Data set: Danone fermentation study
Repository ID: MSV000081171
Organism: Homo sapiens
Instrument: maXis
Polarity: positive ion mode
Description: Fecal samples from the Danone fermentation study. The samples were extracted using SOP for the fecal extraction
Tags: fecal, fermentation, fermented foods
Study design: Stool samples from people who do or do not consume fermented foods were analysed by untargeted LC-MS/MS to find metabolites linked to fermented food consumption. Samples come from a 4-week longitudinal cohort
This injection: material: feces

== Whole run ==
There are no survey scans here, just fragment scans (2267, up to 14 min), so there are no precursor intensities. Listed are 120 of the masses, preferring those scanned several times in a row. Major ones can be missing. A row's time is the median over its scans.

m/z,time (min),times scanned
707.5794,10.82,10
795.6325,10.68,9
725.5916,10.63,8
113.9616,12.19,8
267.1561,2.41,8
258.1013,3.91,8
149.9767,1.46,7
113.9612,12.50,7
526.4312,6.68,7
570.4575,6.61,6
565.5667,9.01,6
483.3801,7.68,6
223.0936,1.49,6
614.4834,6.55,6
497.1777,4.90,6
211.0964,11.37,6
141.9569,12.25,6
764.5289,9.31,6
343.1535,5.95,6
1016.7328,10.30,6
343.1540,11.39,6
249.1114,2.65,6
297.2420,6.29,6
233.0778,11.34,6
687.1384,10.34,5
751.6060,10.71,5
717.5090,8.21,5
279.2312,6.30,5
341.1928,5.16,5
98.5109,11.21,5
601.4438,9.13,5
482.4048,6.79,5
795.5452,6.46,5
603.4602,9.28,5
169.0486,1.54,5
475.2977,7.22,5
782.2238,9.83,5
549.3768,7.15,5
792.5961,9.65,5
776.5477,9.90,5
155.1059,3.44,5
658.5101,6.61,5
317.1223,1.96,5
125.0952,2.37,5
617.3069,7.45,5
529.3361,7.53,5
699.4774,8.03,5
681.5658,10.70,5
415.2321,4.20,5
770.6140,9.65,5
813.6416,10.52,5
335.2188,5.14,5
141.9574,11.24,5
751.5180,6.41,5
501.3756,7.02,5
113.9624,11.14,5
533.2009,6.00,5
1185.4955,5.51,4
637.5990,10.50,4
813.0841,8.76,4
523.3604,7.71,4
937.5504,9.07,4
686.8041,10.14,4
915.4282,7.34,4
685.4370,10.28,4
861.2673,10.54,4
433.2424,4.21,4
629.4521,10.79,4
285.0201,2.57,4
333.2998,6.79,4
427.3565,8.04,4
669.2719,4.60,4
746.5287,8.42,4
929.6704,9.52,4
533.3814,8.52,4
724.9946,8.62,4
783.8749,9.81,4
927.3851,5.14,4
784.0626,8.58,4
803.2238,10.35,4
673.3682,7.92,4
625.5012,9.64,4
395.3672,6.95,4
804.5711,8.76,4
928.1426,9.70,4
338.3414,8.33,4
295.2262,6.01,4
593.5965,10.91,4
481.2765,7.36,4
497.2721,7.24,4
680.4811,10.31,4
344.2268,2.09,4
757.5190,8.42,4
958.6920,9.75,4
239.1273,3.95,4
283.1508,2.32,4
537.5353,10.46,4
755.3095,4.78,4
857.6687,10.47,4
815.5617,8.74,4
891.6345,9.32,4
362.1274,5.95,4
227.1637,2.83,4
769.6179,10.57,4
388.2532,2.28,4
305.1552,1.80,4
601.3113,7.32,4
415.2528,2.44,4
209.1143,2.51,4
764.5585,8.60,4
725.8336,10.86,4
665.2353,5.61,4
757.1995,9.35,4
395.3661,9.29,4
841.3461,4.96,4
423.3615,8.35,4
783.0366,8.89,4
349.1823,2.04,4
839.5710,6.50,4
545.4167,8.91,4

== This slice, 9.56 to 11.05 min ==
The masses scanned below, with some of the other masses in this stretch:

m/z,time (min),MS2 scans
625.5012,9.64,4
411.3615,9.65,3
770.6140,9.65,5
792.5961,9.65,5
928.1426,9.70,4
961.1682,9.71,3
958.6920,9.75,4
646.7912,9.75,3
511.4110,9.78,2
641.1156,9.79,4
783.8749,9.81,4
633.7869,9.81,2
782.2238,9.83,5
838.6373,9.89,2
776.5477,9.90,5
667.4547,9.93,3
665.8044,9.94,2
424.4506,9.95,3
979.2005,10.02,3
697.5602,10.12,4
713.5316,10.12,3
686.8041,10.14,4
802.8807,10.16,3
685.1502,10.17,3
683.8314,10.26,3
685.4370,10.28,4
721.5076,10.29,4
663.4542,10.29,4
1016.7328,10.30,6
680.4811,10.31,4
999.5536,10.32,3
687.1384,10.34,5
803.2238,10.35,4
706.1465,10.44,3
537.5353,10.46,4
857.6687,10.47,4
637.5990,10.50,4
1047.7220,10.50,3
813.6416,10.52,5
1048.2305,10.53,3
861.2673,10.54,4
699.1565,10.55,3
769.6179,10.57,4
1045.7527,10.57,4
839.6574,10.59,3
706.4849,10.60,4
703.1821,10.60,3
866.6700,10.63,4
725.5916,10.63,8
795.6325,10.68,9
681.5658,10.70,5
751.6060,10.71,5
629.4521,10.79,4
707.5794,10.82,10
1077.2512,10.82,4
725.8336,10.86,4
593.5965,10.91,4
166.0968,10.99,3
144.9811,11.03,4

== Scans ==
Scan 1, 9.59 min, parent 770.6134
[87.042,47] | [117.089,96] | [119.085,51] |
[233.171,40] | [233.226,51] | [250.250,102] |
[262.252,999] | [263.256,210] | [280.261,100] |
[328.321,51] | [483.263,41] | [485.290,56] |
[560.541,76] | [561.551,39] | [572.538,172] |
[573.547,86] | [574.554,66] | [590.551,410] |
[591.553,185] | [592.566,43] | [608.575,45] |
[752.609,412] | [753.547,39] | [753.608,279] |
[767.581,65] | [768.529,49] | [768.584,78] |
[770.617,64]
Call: [M+H]+ of HexCer 38:2;O3, C44H83NO9.
Assigned peaks:
119.085: C9H11+
233.226: C17H29+
262.252: C18H32N+
328.321: C20H42NO2+
560.541: C37H70NO2+
572.538: C38H70NO2+ loss of C6H14O7
574.554: C38H72NO2+ loss of C6H12O7
590.551: C38H72NO3+ loss of C6H12O6
592.566: C38H74NO3+ loss of C6H10O6
608.575: C42H74NO+
753.608: C44H83NO8+•
770.617: precursor

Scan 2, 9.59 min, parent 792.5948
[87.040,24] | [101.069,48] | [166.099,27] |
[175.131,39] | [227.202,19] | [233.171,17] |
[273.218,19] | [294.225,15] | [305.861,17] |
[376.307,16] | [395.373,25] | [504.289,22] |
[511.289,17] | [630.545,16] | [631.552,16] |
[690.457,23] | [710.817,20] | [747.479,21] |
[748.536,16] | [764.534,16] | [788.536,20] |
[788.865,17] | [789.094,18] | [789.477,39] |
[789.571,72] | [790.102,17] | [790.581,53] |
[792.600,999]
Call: Comes out with scan 1, and the two masses fit one molecule, C44H83NO9, as [M+H]+ there and [M+Na]+ here. So this ion is probably C44H83NNaO9+.

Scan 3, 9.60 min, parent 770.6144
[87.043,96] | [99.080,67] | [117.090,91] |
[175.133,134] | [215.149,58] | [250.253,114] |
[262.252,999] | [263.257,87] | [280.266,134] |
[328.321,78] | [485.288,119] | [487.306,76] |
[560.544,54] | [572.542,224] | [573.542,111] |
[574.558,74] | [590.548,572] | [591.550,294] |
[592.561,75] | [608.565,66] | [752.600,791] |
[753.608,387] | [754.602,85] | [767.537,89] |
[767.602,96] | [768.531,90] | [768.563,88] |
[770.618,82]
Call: C44H84NO9+; most likely C44H83NO9 as [M+H]+. No structure assigned.
Assigned peaks:
99.080: C6H11O+
175.133: C9H19O3+
250.253: C17H32N+
262.252: C18H32N+
328.321: C20H42NO2+
572.542: C38H70NO2+ loss of C6H14O7
574.558: C38H72NO2+ loss of C6H12O7
590.548: C38H72NO3+ loss of C6H12O6
591.550: C42H71O+
752.600: C44H82NO8+ loss of H2O
753.608: C44H83NO8+•
770.618: precursor

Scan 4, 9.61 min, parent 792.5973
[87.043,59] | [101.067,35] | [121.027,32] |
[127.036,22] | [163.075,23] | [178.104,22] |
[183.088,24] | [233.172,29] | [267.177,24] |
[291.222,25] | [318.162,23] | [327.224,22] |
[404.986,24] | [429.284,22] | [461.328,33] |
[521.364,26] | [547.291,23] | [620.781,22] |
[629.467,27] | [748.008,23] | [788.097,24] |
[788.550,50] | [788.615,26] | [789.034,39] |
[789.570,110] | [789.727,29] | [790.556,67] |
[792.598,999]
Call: Elutes with scan 1, and the two masses fit one molecule, C44H83NO9, as [M+H]+ there and [M+Na]+ here. So this ion is probably C44H83NNaO9+.

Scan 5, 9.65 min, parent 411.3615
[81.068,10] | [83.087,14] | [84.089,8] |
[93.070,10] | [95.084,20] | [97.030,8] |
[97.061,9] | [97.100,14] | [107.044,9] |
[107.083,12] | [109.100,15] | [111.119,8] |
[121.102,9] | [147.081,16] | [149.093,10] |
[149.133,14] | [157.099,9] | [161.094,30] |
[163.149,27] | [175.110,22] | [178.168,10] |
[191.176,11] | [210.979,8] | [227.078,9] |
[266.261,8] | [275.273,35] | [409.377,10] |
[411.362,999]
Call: The ion is C29H47O+.

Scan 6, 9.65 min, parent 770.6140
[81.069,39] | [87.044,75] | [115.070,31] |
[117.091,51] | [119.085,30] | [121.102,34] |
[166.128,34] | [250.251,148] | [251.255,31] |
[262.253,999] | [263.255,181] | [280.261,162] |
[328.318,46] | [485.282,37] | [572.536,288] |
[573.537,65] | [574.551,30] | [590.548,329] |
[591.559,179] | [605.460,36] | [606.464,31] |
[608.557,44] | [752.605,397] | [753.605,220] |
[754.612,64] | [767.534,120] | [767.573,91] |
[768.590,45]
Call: C44H84NO9+; most likely C44H83NO9 as [M+H]+. No structure assigned. Likely class: Sphingolipids.
Assigned peaks:
87.044: C4H7O2+
117.091: C6H13O2+
262.253: C18H32N+
590.548: C38H72NO3+ loss of C6H12O6
608.557: C38H74NO4+ loss of C6H10O5
752.605: C44H82NO8+ loss of H2O

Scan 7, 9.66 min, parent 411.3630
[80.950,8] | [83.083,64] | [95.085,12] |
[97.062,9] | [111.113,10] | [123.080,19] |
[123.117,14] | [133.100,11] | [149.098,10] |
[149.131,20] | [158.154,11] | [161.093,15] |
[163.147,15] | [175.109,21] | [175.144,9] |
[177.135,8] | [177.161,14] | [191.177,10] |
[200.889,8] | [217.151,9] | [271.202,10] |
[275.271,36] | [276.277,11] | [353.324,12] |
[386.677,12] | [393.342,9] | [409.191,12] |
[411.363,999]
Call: Ion formula probably C29H47O+.

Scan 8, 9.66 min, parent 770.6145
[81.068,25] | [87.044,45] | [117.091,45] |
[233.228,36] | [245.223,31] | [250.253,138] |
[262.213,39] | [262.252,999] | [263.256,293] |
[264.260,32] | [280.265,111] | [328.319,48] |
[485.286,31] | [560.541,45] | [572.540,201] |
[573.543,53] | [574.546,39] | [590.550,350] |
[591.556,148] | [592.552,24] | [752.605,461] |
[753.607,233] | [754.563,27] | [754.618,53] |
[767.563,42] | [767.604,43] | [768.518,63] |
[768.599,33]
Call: C44H84NO9+; most likely C44H83NO9 as [M+H]+. No structure assigned.
Assigned peaks:
87.044: C4H7O2+
117.091: C6H13O2+
250.253: C17H32N+
262.252: C18H32N+
560.541: C37H70NO2+
572.540: C38H70NO2+ loss of C6H14O7
590.550: C38H72NO3+ loss of C6H12O6
752.605: C44H82NO8+ loss of H2O
753.607: C44H83NO8+•

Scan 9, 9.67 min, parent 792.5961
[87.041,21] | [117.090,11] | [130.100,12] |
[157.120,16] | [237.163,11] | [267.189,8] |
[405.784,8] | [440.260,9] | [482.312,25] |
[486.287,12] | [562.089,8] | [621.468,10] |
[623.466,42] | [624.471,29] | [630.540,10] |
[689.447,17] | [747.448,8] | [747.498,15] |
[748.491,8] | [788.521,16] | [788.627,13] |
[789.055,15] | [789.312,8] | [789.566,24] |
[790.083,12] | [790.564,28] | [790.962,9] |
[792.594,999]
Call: Elutes with scan 1, and the two masses fit one molecule, C44H83NO9, as [M+H]+ there and [M+Na]+ here. The ion is then C44H83NNaO9+.

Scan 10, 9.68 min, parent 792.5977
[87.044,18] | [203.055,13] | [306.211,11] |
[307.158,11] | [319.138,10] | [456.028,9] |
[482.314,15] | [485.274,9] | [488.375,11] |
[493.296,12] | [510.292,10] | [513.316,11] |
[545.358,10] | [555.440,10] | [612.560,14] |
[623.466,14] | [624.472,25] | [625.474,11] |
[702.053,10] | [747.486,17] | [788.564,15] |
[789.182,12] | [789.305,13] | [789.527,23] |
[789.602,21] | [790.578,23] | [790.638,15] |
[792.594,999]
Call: Elutes with scan 1, and the two masses fit one molecule, C44H83NO9, as [M+H]+ there and [M+Na]+ here. The ion is then C44H83NNaO9+.

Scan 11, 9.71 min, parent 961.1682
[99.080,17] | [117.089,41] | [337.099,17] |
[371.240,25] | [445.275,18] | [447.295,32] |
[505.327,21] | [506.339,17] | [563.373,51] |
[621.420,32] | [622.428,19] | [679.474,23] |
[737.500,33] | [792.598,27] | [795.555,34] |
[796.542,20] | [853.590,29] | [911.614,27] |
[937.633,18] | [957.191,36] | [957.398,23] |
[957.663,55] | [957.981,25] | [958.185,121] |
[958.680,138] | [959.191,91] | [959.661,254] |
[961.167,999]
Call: Unassigned.

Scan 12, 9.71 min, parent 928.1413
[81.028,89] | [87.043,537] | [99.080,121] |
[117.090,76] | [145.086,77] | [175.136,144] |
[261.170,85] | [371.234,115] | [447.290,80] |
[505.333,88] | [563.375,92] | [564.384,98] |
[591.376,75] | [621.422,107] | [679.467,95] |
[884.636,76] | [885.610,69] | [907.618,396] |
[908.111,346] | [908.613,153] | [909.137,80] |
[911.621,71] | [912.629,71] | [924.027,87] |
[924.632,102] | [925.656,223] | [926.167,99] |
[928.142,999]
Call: Small ions: 145.086 C7H13O3+, 87.043 C4H7O2+.

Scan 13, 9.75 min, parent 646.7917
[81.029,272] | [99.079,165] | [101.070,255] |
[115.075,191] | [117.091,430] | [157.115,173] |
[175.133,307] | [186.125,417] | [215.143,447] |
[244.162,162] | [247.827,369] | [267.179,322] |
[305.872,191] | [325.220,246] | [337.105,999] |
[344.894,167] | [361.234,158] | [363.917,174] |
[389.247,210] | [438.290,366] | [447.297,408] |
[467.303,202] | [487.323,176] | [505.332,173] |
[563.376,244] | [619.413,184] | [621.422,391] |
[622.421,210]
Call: Small ions: 117.091 C6H13O2+, 101.070 C4H9N2O+.

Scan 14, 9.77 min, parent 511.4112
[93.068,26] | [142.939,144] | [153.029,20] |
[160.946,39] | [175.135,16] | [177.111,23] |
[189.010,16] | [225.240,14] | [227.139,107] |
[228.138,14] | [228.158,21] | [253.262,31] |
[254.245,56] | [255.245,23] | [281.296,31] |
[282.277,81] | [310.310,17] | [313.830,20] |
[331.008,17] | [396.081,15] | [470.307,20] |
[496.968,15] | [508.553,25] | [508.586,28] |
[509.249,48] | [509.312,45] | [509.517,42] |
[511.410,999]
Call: Small ions: 153.029 C6H5N2O3+.

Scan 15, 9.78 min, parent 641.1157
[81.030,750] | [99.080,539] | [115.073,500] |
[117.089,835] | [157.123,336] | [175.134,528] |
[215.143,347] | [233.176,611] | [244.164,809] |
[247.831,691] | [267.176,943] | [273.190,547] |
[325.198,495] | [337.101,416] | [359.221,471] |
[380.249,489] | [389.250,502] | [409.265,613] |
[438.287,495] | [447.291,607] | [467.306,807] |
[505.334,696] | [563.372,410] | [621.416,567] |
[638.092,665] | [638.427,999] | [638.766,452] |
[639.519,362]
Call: Ion formula probably C30H25O16+. This scan alone may not settle the call. Much of the strong signal is not assigned to this ion.

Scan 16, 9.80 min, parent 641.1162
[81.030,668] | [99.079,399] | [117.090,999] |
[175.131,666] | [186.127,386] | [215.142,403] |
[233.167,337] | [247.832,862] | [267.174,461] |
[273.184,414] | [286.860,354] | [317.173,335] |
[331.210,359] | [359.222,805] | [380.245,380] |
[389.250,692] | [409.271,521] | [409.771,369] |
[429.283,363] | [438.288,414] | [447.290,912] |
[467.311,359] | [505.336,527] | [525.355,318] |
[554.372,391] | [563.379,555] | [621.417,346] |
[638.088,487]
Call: Ion formula probably C30H25O16+. This scan alone may not settle the call. Much of the strong signal is not assigned to this ion.

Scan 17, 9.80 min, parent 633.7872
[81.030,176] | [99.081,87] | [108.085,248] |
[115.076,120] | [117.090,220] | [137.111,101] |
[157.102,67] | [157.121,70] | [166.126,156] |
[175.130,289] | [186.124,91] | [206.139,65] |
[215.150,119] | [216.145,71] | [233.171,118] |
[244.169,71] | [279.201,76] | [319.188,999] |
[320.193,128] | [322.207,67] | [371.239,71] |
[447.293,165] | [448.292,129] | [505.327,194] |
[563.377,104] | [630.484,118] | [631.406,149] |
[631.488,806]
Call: Small ions: 157.102 C12H13+, 115.076 C6H11O2+.

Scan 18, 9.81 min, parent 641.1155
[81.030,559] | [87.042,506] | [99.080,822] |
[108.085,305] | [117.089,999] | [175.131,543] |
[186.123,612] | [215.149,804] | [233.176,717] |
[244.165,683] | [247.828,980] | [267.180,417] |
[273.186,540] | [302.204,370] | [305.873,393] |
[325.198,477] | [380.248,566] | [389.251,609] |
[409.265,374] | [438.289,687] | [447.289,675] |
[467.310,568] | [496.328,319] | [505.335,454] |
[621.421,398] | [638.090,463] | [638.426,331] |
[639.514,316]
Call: Ion formula probably C30H25O16+. This scan alone may not settle the call. Much of the strong signal is not assigned to this ion.

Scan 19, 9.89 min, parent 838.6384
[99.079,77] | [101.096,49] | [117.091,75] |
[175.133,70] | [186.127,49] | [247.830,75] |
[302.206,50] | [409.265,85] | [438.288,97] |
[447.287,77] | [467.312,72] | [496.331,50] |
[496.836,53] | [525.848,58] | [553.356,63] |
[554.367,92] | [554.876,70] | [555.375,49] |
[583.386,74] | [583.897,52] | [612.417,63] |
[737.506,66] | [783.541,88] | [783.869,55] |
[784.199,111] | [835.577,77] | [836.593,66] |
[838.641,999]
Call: Ion formula probably C46H89NNaO10+. Another ion of the same compound would help confirm this.

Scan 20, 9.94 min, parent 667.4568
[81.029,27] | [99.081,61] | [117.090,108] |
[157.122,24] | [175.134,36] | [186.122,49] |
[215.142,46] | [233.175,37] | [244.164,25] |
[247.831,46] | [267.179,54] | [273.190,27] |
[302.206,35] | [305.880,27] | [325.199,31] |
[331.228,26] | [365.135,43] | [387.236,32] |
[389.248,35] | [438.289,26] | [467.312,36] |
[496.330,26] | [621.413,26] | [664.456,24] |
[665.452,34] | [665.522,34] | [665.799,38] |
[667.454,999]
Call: Neutral losses: C2H6O to 621.413. Small ions: 99.081 C6H11O+.

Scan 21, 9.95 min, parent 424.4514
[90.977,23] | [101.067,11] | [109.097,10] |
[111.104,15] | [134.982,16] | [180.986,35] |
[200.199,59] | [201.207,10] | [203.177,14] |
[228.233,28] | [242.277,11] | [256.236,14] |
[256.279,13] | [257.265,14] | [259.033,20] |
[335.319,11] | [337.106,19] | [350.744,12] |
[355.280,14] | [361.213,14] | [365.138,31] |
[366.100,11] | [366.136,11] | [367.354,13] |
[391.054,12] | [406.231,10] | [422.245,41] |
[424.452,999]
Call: Ion formula probably C28H58NO+. This scan alone may not settle the call.

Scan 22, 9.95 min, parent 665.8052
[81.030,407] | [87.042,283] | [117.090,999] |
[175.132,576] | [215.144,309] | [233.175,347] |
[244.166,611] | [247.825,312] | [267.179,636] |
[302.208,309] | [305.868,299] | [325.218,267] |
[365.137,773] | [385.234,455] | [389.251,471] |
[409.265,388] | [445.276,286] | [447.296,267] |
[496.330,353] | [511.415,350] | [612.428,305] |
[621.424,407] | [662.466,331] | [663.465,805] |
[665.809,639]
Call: Reads as inorganic or metal-containing ion. This scan alone may not settle the call.

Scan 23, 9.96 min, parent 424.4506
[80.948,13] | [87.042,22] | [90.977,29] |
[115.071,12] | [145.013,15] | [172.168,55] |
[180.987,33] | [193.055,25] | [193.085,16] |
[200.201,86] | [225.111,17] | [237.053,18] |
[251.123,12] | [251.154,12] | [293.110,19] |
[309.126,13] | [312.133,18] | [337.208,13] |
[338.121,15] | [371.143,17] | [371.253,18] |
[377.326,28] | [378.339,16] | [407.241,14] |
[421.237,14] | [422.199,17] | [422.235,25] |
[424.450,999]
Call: Ion formula probably C28H58NO+.

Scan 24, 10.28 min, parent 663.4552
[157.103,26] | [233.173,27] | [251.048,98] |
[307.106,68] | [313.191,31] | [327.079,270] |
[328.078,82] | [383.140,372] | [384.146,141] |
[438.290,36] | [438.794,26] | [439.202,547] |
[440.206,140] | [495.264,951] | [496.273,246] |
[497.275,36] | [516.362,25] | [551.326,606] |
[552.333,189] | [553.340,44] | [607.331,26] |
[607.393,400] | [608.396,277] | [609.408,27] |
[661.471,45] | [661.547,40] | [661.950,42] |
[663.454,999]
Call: C42H63O4P, seen as [M+H]+. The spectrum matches Tris(2,4-di-tert-butylphenyl)phosphate, CC(C)(C)c1ccc(OP(=O)(Oc2ccc(C(C)(C)C)cc2C(C)(C)C)Oc2ccc(C(C)(C)C)cc2C(C)(C)C)c(C(C)(C)C)c1 (MSI level 2).
Assigned peaks:
383.140: C22H24O4P+
439.202: C26H32O4P+
495.264: C30H40O4P+ loss of C12H24
496.273: C30H41O4P+•
551.326: C34H48O4P+ loss of C8H16
552.333: C34H49O4P+•
607.393: C38H56O4P+ loss of C4H8
608.396: C38H57O4P+•
663.454: precursor

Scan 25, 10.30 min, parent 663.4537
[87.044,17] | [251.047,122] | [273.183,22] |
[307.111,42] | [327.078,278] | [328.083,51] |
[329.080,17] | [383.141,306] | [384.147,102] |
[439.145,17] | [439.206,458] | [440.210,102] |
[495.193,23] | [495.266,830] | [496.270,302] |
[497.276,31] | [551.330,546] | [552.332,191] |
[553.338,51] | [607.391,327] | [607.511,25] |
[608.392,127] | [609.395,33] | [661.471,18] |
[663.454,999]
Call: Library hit: Tris(2,4-di-tert-butylphenyl)phosphate; C42H63O4P; [M+H]+; CC(C)(C)c1ccc(OP(=O)(Oc2ccc(C(C)(C)C)cc2C(C)(C)C)Oc2ccc(C(C)(C)C)cc2C(C)(C)C)c(C(C)(C)C)c1.
Assigned peaks:
327.078: C18H16O4P+
383.141: C22H24O4P+
384.147: C22H25O4P+•
495.266: C30H40O4P+ loss of C12H24
551.330: C34H48O4P+ loss of C8H16
607.391: C38H56O4P+ loss of C4H8
663.454: precursor

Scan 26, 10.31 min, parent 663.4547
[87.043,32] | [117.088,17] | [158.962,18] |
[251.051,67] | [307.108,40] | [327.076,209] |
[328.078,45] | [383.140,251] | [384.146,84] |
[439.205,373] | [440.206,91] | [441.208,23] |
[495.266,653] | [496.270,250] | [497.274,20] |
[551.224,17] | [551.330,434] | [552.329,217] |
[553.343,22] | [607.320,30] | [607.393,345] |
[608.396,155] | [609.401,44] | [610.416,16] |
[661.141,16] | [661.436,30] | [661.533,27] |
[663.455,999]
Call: Tris(2,4-di-tert-butylphenyl)phosphate, C42H63O4P, [M+H]+, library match (level 2). SMILES CC(C)(C)c1ccc(OP(=O)(Oc2ccc(C(C)(C)C)cc2C(C)(C)C)Oc2ccc(C(C)(C)C)cc2C(C)(C)C)c(C(C)(C)C)c1.
Assigned peaks:
327.076: C18H16O4P+
383.140: C22H24O4P+
439.205: C26H32O4P+
495.266: C30H40O4P+ loss of C12H24
551.330: C34H48O4P+ loss of C8H16
607.393: C38H56O4P+ loss of C4H8
663.455: precursor

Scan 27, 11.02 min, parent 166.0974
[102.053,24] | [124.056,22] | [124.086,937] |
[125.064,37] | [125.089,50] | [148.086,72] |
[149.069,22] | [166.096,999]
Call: C8H12N3O+; most likely C8H11N3O as [M+H]+. No structure assigned.
Chance of each structure for C8H11N3O [M+H]+:
0.05 N-(4,6-dimethylpyrimidin-2-yl)acetamide, CC(=O)Nc1nc(C)cc(C)n1
0.05 N-(2,5-dimethylpyrimidin-4-yl)acetamide, CC(=O)Nc1nc(C)ncc1C (in silico)
0.90 other
Assigned peaks:
124.086: C6H10N3+ loss of C2H2O
148.086: C8H10N3+ loss of H2O
166.096: precursor

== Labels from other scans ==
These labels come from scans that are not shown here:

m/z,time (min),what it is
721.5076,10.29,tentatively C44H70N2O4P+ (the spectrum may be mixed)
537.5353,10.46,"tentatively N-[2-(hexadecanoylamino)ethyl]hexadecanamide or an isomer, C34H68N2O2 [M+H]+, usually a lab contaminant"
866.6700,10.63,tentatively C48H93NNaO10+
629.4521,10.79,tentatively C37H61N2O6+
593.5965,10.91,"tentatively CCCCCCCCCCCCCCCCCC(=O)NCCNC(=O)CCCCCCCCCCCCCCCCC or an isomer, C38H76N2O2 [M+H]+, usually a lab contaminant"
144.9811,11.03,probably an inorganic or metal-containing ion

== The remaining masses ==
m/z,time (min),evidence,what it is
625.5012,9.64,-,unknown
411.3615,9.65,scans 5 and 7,probably C29H47O+
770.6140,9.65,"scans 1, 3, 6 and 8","HexCer 38:2;O3, C44H83NO9 [M+H]+"
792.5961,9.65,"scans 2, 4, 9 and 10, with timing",probably [M+Na]+ of the molecule that gives 770.6140 (HexCer 38:2;O3)
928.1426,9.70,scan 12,unknown
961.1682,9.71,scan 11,unknown
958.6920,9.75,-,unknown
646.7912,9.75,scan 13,unknown
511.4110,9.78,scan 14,unknown
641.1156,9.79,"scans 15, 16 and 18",tentatively C30H25O16+ (the spectrum may be mixed)
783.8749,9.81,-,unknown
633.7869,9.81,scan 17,unknown
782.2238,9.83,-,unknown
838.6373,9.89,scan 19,tentatively C46H89NNaO10+
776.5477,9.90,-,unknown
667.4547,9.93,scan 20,unknown
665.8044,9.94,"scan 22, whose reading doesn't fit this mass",unknown
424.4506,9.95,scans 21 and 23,tentatively C28H58NO+
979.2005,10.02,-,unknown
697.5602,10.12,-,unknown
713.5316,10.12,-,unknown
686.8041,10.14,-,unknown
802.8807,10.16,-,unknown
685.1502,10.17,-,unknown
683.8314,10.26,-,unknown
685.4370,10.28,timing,"probably [M+Na]+ of the molecule that gives 663.4542 (putatively Tris(2,4-di-tert-butylphenyl)phosphate), usually a lab contaminant"
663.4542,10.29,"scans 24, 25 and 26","putatively Tris(2,4-di-tert-butylphenyl)phosphate, C42H63O4P [M+H]+, usually a lab contaminant"
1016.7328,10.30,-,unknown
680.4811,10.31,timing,"probably [M+NH4]+ of the molecule that gives 663.4542 (putatively Tris(2,4-di-tert-butylphenyl)phosphate), usually a lab contaminant"
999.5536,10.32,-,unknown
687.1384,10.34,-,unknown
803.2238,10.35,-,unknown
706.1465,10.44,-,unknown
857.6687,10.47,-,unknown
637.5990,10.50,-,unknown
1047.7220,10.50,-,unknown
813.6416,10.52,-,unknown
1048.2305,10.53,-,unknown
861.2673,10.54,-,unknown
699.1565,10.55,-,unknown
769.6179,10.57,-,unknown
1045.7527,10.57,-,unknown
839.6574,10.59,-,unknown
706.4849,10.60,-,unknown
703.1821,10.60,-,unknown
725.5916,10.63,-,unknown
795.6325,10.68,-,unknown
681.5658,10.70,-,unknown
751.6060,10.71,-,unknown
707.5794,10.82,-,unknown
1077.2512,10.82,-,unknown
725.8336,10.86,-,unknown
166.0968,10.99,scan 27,probably C8H11N3O [M+H]+

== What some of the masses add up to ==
- At 9.65 min, 2 masses probably come from one molecule, HexCer 38:2;O3 (C44H83NO9): 770.6140 [M+H]+ and 792.5961 [M+Na]+.
- At 10.29 min, 3 masses probably come from one molecule, putatively Tris(2,4-di-tert-butylphenyl)phosphate (C42H63O4P), usually a lab contaminant: 663.4542 [M+H]+, 685.4370 [M+Na]+ and 680.4811 [M+NH4]+.